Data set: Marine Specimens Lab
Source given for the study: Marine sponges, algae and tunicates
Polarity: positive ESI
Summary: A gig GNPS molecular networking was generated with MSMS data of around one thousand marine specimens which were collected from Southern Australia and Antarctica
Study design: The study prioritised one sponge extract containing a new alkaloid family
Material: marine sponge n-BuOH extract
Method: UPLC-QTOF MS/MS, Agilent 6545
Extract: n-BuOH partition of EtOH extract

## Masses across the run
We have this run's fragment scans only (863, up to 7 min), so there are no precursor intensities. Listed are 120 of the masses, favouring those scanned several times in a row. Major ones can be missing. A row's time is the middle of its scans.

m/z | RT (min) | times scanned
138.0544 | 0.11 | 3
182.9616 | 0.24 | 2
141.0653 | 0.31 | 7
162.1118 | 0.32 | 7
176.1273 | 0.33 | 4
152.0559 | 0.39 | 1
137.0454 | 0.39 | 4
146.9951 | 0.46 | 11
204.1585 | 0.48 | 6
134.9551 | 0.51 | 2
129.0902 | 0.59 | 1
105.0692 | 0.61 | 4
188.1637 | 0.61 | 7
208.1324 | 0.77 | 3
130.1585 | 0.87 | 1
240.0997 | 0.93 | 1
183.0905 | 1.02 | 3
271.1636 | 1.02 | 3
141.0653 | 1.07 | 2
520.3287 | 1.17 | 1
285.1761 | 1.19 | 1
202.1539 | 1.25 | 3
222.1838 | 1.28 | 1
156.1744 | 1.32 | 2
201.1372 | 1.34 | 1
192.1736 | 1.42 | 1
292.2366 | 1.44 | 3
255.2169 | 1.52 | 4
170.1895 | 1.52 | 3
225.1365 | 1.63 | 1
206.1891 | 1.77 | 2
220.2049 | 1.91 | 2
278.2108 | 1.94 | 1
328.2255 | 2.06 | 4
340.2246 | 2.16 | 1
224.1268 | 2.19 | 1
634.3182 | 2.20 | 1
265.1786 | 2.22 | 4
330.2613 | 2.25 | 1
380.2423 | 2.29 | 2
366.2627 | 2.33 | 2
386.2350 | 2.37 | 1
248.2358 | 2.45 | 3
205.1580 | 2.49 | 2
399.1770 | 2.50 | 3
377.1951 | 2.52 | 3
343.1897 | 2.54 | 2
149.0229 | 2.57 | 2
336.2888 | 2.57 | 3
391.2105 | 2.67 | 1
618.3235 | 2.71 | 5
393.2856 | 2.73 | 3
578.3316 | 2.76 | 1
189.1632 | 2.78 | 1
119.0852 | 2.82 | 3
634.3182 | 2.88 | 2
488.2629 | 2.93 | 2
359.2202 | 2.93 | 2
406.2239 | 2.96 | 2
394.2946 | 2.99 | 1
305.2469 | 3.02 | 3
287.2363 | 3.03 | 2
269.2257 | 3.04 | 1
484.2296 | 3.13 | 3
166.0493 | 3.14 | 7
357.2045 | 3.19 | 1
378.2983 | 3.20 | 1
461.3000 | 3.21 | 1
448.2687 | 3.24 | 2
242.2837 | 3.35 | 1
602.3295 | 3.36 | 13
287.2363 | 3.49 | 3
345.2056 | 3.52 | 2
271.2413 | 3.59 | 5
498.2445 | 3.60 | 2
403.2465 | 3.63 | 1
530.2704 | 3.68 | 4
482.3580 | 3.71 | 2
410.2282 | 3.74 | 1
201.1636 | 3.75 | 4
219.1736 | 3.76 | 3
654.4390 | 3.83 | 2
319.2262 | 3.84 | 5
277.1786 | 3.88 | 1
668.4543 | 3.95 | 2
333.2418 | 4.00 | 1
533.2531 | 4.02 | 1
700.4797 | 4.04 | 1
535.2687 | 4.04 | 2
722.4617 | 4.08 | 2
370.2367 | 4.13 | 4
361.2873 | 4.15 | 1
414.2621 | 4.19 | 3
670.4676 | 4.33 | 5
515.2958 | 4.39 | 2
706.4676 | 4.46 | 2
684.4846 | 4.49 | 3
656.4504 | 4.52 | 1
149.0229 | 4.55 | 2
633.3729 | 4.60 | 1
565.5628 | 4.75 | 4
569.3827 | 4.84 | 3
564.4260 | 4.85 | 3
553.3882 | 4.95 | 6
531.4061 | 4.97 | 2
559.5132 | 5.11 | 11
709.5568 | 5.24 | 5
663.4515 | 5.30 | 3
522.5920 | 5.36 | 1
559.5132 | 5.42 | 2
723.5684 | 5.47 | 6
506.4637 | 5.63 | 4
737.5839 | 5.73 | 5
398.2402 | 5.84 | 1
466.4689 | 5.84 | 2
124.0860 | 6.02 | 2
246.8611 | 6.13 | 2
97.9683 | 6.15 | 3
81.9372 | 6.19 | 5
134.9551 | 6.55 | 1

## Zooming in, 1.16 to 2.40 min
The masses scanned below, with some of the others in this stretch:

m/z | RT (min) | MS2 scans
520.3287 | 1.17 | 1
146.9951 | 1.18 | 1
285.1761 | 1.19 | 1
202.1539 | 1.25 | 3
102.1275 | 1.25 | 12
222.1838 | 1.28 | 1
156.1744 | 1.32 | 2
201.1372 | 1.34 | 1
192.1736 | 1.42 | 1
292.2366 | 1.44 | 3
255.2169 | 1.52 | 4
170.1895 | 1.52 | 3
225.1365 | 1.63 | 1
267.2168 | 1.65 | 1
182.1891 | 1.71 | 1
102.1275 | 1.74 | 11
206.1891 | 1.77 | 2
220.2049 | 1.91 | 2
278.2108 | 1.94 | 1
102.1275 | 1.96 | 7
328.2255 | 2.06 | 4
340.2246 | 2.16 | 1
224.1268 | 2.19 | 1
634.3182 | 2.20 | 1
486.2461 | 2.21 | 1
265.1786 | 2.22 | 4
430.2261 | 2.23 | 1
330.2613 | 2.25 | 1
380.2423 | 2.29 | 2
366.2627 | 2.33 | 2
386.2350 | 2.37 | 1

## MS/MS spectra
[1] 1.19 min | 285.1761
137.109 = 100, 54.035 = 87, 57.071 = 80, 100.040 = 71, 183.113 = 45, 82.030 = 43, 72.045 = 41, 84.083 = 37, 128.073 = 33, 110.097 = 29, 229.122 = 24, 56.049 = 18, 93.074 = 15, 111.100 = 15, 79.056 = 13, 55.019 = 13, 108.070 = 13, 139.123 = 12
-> By mass alone: 139.123 C8H15N2+, 110.097 C7H12N+, 82.030 C4H4NO+, 72.045 C3H6NO+, 57.071 C4H9+, 56.049 C3H6N+, 55.019 C3H3O+, 54.035 C3H4N+.

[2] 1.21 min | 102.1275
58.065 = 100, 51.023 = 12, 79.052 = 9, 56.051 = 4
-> Likely formula C6H15N ([M+H]+, ion C6H16N+). Likely class: Organonitrogen compounds.
Candidates for C6H15N [M+H]+, with the chance of each:
- Triethylamine, CCN(CC)CC 26%
- 1,3-Dimethylbutylamine, CC(C)CC(C)N 10%
- 4-methylpentan-1-amine, CC(C)CCCN 8%
- Dipropylamine, CCCNCCC 8%
- N,N-dimethylbutylamine, CCCCN(C)C 7%
- other 41%
Peak formulas, by exact mass:
- 58.065: C3H8N+ loss of C3H8

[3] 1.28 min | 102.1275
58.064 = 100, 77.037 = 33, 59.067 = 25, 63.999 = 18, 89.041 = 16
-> Likely formula C6H15N ([M+H]+, ion C6H16N+). Likely class: Organonitrogen compounds.
Candidates for C6H15N [M+H]+, with the chance of each:
- Triethylamine, CCN(CC)CC 25%
- 1,3-Dimethylbutylamine, CC(C)CC(C)N 13%
- hexylamine, CCCCCCN 9%
- other 53%
Peak formulas, by exact mass:
- 58.064: C3H8N+ loss of C3H8

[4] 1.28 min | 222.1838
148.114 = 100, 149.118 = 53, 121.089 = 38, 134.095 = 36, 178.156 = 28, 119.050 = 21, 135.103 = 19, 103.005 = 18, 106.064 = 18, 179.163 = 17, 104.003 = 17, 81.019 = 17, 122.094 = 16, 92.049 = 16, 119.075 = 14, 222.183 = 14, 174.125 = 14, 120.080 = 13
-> Best ion formula, uncertain: C14H24NO+.

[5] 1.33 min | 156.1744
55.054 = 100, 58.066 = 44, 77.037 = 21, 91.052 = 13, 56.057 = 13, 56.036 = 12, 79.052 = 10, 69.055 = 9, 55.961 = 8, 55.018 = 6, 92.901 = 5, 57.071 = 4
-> The ion is C10H22N+.
Peak formulas, by exact mass:
- 55.054: C4H7+ loss of C6H15N
- 57.071: C4H9+ loss of C6H13N
- 58.066: C3H8N+ loss of C7H14

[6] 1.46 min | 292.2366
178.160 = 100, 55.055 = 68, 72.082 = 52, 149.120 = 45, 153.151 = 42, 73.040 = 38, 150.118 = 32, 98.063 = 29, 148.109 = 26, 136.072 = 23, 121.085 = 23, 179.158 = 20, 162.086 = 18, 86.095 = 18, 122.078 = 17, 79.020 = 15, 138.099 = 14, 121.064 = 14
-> By mass alone: 86.095 C5H12N+, 73.040 C2H5N2O+, 72.082 C4H10N+, 55.055 C4H7+. Commonly read as 86.095 (leucine or isoleucine immonium), though other structures fit. Candidate ion formulas, none certain: C17H30N3O+ 0.18.

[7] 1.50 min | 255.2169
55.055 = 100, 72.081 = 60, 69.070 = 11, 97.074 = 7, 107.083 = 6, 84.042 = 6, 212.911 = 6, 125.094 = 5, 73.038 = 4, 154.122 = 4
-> By mass alone: 72.081 C4H10N+, 55.055 C4H7+. Candidate ion formulas, none certain: C13H27N4O+ 0.23.

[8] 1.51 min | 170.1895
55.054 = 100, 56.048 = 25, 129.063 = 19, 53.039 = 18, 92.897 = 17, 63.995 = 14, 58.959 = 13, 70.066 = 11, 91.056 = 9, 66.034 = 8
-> Likely formula C11H23N ([M+H]+, ion C11H24N+).
Peak formulas, by exact mass:
- 53.039: C4H5+
- 55.054: C4H7+ loss of C7H17N
- 56.048: C3H6N+ loss of C8H18
- 70.066: C4H8N+ loss of C7H16

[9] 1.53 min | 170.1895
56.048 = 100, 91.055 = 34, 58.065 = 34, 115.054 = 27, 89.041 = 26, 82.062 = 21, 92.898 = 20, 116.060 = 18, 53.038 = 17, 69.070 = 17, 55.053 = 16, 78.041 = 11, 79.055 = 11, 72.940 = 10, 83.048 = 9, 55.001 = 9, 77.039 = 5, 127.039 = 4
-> Likely formula C11H23N ([M+H]+, ion C11H24N+). Some main peaks are unassigned, so the spectrum may be mixed.

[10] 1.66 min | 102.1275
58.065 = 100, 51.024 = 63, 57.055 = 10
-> Likely formula C6H15N ([M+H]+, ion C6H16N+). Likely class: Organonitrogen compounds.
Candidates for C6H15N [M+H]+, with the chance of each:
- Triethylamine, CCN(CC)CC 30%
- N,N-dimethylbutylamine, CCCCN(C)C 10%
- hexylamine, CCCCCCN 6%
- other 54%
Peak formulas, by exact mass:
- 58.065: C3H8N+ loss of C3H8

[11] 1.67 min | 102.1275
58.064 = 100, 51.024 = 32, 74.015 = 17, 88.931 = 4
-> Likely formula C6H15N ([M+H]+, ion C6H16N+). Likely class: Organonitrogen compounds.
Candidates for C6H15N [M+H]+, with the chance of each:
- Triethylamine, CCN(CC)CC 30%
- Dipropylamine, CCCNCCC 12%
- 1,3-Dimethylbutylamine, CC(C)CC(C)N 11%
- N,N-dimethylbutylamine, CCCCN(C)C 8%
- other 39%
Peak formulas, by exact mass:
- 58.064: C3H8N+ loss of C3H8

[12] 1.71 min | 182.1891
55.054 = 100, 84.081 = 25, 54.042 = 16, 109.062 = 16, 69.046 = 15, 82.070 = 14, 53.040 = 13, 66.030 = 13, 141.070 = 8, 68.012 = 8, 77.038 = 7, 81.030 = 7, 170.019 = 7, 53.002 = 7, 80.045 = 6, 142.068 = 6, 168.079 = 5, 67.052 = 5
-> Likely formula C12H23N ([M+H]+, ion C12H24N+).
Candidates for C12H23N [M+H]+, with the chance of each:
- Dicyclohexylamine, C1CCC(NC2CCCCC2)CC1 17%
- Leptacline, C1CCC(CN2CCCCC2)CC1 8%
- other 75%
Peak formulas, by exact mass:
- 53.040: C4H5+ loss of C8H19N
- 55.054: C4H7+ loss of C8H17N
- 84.081: C5H10N+ loss of C7H14

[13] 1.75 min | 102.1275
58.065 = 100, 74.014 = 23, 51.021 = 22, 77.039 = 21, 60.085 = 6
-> Likely formula C6H15N ([M+H]+, ion C6H16N+).
Candidates for C6H15N [M+H]+, with the chance of each:
- Triethylamine, CCN(CC)CC 25%
- 1,3-Dimethylbutylamine, CC(C)CC(C)N 14%
- Dipropylamine, CCCNCCC 11%
- N,N-dimethylbutylamine, CCCCN(C)C 8%
- other 42%
Peak formulas, by exact mass:
- 58.065: C3H8N+ loss of C3H8

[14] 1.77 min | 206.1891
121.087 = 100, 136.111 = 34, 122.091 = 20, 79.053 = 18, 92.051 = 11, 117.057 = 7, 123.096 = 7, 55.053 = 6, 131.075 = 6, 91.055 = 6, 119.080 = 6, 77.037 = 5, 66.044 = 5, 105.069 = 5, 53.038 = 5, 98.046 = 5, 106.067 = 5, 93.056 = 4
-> Likely formula C14H23N ([M+H]+, ion C14H24N+).
Candidates for C14H23N [M+H]+, with the chance of each:
- CCC(CC)N(C)c1ccc(C)c(C)c1 (in silico) 11%
- other 89%
Peak formulas, by exact mass:
- 53.038: C4H5+ loss of C10H19N
- 55.053: C4H7+ loss of C10H17N
- 77.037: C6H5+ loss of C8H19N
- 79.053: C6H7+ loss of C8H17N
- 91.055: C7H7+ loss of C7H17N
- 105.069: C8H9+ loss of C6H15N
- 136.111: C9H14N+ loss of C5H10

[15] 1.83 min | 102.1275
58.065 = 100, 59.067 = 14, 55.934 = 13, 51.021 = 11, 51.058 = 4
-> Likely formula C6H15N ([M+H]+, ion C6H16N+). Likely class: Organonitrogen compounds.
Candidates for C6H15N [M+H]+, with the chance of each:
- Triethylamine, CCN(CC)CC 30%
- Dipropylamine, CCCNCCC 12%
- 1,3-Dimethylbutylamine, CC(C)CC(C)N 10%
- N,N-dimethylbutylamine, CCCCN(C)C 9%
- other 39%
Peak formulas, by exact mass:
- 58.065: C3H8N+ loss of C3H8

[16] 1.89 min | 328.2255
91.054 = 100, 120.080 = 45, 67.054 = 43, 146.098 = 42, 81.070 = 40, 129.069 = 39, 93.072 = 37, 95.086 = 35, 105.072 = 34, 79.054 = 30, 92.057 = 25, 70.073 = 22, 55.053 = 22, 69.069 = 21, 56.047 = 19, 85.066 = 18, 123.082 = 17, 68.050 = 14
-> Best ion formula, uncertain: C21H30NO2+.
Candidates for C21H29NO2 [M+H]+, with the chance of each:
- Norelgestromin, C#CC1(O)CCC2C3CCC4=CC(=NO)CCC4C3CCC21CC 24%
- 17-Methylandrosta-2,4-dieno[2,3-d]isoxazol-17beta-ol, CC12Cc3cnoc3C=C1CCC1C2CCC2(C)C1CCC2(C)O 9%
- other 67%
Peak formulas, by exact mass:
- 55.053: C4H7+
- 67.054: C5H7+
- 68.050: C4H6N+
- 69.069: C5H9+
- 79.054: C6H7+
- 81.070: C6H9+
- 85.066: C5H9O+
- 91.054: C7H7+
- 95.086: C7H11+
- 120.080: C8H10N+
- 129.069: C10H9+ loss of C11H21NO2

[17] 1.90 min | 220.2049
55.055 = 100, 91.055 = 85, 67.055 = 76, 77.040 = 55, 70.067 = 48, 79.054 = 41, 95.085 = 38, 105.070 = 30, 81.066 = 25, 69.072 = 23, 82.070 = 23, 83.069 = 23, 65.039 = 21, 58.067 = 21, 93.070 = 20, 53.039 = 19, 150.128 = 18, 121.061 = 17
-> The ion is C15H26N+.
Peak formulas, by exact mass:
- 53.039: C4H5+ loss of C11H21N
- 55.055: C4H7+ loss of C11H19N
- 65.039: C5H5+ loss of C10H21N
- 67.055: C5H7+ loss of C10H19N
- 79.054: C6H7+ loss of C9H19N
- 91.055: C7H7+ loss of C8H19N
- 93.070: C7H9+ loss of C8H17N
- 95.085: C7H11+ loss of C8H15N
- 105.070: C8H9+ loss of C7H17N
- 150.128: C10H16N+ loss of C5H10

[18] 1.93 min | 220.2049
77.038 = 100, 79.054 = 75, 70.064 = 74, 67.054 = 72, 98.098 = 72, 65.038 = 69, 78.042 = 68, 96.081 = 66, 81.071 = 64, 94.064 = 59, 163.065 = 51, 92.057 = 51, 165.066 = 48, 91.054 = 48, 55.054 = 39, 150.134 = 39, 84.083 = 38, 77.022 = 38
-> The ion is C15H26N+.
Peak formulas, by exact mass:
- 55.054: C4H7+ loss of C11H19N
- 65.038: C5H5+ loss of C10H21N
- 67.054: C5H7+ loss of C10H19N
- 70.064: C4H8N+ loss of C11H18
- 77.038: C6H5+ loss of C9H21N
- 79.054: C6H7+ loss of C9H19N
- 91.054: C7H7+ loss of C8H19N
- 94.064: C6H8N+ loss of C9H18
- 96.081: C6H10N+ loss of C9H16
- 98.098: C6H12N+ loss of C9H14

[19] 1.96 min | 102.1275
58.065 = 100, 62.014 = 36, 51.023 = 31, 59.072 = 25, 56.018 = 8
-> Likely formula C6H15N ([M+H]+, ion C6H16N+). Likely class: Organonitrogen compounds.
Candidates for C6H15N [M+H]+, with the chance of each:
- Triethylamine, CCN(CC)CC 25%
- Dipropylamine, CCCNCCC 10%
- N,N-dimethylbutylamine, CCCCN(C)C 10%
- hexylamine, CCCCCCN 9%
- other 46%
Peak formulas, by exact mass:
- 58.065: C3H8N+ loss of C3H8

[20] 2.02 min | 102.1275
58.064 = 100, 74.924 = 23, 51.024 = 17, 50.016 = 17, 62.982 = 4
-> Likely formula C6H15N ([M+H]+, ion C6H16N+). Likely class: Organonitrogen compounds.
Candidates for C6H15N [M+H]+, with the chance of each:
- Triethylamine, CCN(CC)CC 27%
- Dipropylamine, CCCNCCC 12%
- 1,3-Dimethylbutylamine, CC(C)CC(C)N 11%
- N,N-dimethylbutylamine, CCCCN(C)C 9%
- other 41%
Peak formulas, by exact mass:
- 58.064: C3H8N+ loss of C3H8

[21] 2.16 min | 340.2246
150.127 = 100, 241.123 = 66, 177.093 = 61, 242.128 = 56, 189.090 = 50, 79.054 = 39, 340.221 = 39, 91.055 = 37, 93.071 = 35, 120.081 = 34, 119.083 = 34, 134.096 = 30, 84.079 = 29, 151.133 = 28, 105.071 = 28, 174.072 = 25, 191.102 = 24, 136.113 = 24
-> By mass alone: 136.113 C9H14N+, 134.096 C9H12N+, 120.081 C8H10N+, 93.071 C7H9+, 84.079 C5H10N+. Commonly read as 120.081 (phenylalanine immonium), 84.079 (lysine or pipecolate immonium), though other structures fit.

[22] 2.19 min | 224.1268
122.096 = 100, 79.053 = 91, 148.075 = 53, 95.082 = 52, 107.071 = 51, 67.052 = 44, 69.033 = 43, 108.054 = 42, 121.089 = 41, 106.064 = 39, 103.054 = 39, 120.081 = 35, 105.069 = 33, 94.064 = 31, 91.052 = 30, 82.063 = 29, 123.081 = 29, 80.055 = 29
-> The ion is C12H18NO3+.
Peak formulas, by exact mass:
- 69.033: C4H5O+ loss of C8H13NO2
- 79.053: C6H7+ loss of C6H11NO3
- 94.064: C6H8N+ loss of C6H10O3
- 103.054: C8H7+ loss of C4H11NO3
- 105.069: C8H9+ loss of C4H9NO3
- 106.064: C7H8N+ loss of C5H10O3
- 107.071: C4H11O3+ loss of C8H7N
- 120.081: C8H10N+ loss of C4H8O3
- 122.096: C8H12N+ loss of C4H6O3
- 123.081: C8H11O+ loss of C4H7NO2
- 148.075: C9H10NO+ loss of C3H8O2

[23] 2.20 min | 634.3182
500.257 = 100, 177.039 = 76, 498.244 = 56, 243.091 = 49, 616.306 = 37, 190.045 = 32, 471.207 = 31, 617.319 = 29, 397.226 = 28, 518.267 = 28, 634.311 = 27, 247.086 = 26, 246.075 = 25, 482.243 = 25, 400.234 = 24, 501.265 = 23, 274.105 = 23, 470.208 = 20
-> Precursor loses H2O to 616.306. Candidate ion formulas, none certain: C33H48NO11+ 0.28.

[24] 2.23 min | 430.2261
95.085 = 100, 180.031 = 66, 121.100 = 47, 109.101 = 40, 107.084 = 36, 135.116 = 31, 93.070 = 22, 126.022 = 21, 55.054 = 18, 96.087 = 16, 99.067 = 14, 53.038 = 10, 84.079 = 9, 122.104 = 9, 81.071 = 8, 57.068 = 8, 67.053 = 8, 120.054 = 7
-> By mass alone: 109.101 C8H13+, 93.070 C7H9+, 84.079 C5H10N+, 81.071 C6H9+, 55.054 C4H7+.

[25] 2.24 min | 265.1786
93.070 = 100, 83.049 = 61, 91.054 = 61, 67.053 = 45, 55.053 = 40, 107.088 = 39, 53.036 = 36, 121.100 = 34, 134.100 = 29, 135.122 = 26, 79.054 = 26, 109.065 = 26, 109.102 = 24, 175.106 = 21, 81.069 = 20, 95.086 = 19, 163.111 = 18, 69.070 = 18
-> Likely formula C16H24O3 ([M+H]+, ion C16H25O3+).
Peak formulas, by exact mass:
- 55.053: C4H7+
- 67.053: C5H7+ loss of C11H18O3
- 69.070: C5H9+ loss of C11H16O3
- 79.054: C6H7+ loss of C10H18O3
- 81.069: C6H9+ loss of C10H16O3
- 83.049: C5H7O+ loss of C11H18O2
- 91.054: C7H7+ loss of C9H18O3
- 93.070: C7H9+ loss of C9H16O3
- 95.086: C7H11+ loss of C9H14O3
- 109.065: C7H9O+ loss of C9H16O2
- 109.102: C8H13+ loss of C8H12O3
- 121.100: C9H13+ loss of C7H12O3
- 163.111: C11H15O+ loss of C5H10O2

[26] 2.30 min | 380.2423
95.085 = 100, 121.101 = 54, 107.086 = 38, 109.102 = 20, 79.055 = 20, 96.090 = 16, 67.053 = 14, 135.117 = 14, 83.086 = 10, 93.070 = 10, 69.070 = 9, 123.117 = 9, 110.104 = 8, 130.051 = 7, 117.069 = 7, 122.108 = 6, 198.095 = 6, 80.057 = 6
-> Best ion formula, uncertain: C21H34NO5+.
Peak formulas, by exact mass:
- 67.053: C5H7+
- 69.070: C5H9+
- 79.055: C6H7+
- 83.086: C6H11+
- 93.070: C7H9+
- 95.085: C7H11+
- 107.086: C8H11+
- 109.102: C8H13+
- 117.069: C9H9+
- 121.101: C9H13+
- 123.117: C9H15+
- 135.117: C10H15+

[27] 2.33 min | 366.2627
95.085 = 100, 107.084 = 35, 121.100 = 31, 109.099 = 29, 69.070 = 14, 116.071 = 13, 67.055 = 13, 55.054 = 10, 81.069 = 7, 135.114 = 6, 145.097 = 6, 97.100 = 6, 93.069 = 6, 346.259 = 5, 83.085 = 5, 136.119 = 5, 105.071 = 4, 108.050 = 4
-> The ion is C21H36NO4+.
Peak formulas, by exact mass:
- 55.054: C4H7+
- 67.055: C5H7+
- 69.070: C5H9+
- 81.069: C6H9+
- 83.085: C6H11+
- 93.069: C7H9+
- 95.085: C7H11+
- 97.100: C7H13+
- 105.071: C8H9+
- 107.084: C8H11+
- 116.071: C5H10NO2+
- 121.100: C9H13+

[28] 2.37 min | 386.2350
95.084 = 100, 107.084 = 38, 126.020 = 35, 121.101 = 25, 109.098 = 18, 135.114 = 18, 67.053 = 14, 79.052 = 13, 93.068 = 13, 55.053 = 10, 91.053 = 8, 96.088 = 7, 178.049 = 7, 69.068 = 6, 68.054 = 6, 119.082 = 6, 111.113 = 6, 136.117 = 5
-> By mass alone: 121.101 C9H13+, 69.068 C5H9+.

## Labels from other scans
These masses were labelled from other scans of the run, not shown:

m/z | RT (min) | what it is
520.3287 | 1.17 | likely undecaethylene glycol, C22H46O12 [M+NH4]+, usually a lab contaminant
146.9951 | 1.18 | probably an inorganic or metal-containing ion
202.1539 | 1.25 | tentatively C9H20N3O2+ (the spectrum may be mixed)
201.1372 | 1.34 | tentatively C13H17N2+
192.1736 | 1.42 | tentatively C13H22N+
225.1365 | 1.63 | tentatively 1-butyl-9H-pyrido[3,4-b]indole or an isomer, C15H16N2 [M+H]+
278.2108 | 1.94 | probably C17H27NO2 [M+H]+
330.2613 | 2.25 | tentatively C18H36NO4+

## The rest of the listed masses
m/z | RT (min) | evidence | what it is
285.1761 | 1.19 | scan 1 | unassigned
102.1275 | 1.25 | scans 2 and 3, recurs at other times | probably C6H15N [M+H]+ (perhaps background, or a peak's tail)
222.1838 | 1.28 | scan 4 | tentatively C14H24NO+
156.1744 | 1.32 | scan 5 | C10H22N+
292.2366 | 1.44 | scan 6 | unassigned
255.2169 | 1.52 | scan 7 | unassigned
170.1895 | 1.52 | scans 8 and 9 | probably C11H23N [M+H]+
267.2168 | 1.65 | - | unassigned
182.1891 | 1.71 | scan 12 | probably C12H23N [M+H]+
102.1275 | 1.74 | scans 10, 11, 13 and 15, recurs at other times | probably C6H15N [M+H]+ (perhaps background, or a peak's tail)
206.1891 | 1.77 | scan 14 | probably C14H23N [M+H]+
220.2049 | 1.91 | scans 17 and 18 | C15H26N+
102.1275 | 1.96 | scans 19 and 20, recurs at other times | probably C6H15N [M+H]+ (perhaps background, or a peak's tail)
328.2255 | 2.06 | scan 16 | tentatively C21H30NO2+
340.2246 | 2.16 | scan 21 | unassigned
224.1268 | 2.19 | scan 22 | C12H18NO3+
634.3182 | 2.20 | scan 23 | unassigned
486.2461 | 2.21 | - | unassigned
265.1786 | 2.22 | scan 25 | probably C16H24O3 [M+H]+
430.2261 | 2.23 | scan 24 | unassigned
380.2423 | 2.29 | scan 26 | tentatively C21H34NO5+
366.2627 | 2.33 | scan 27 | C21H36NO4+
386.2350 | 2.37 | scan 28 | unassigned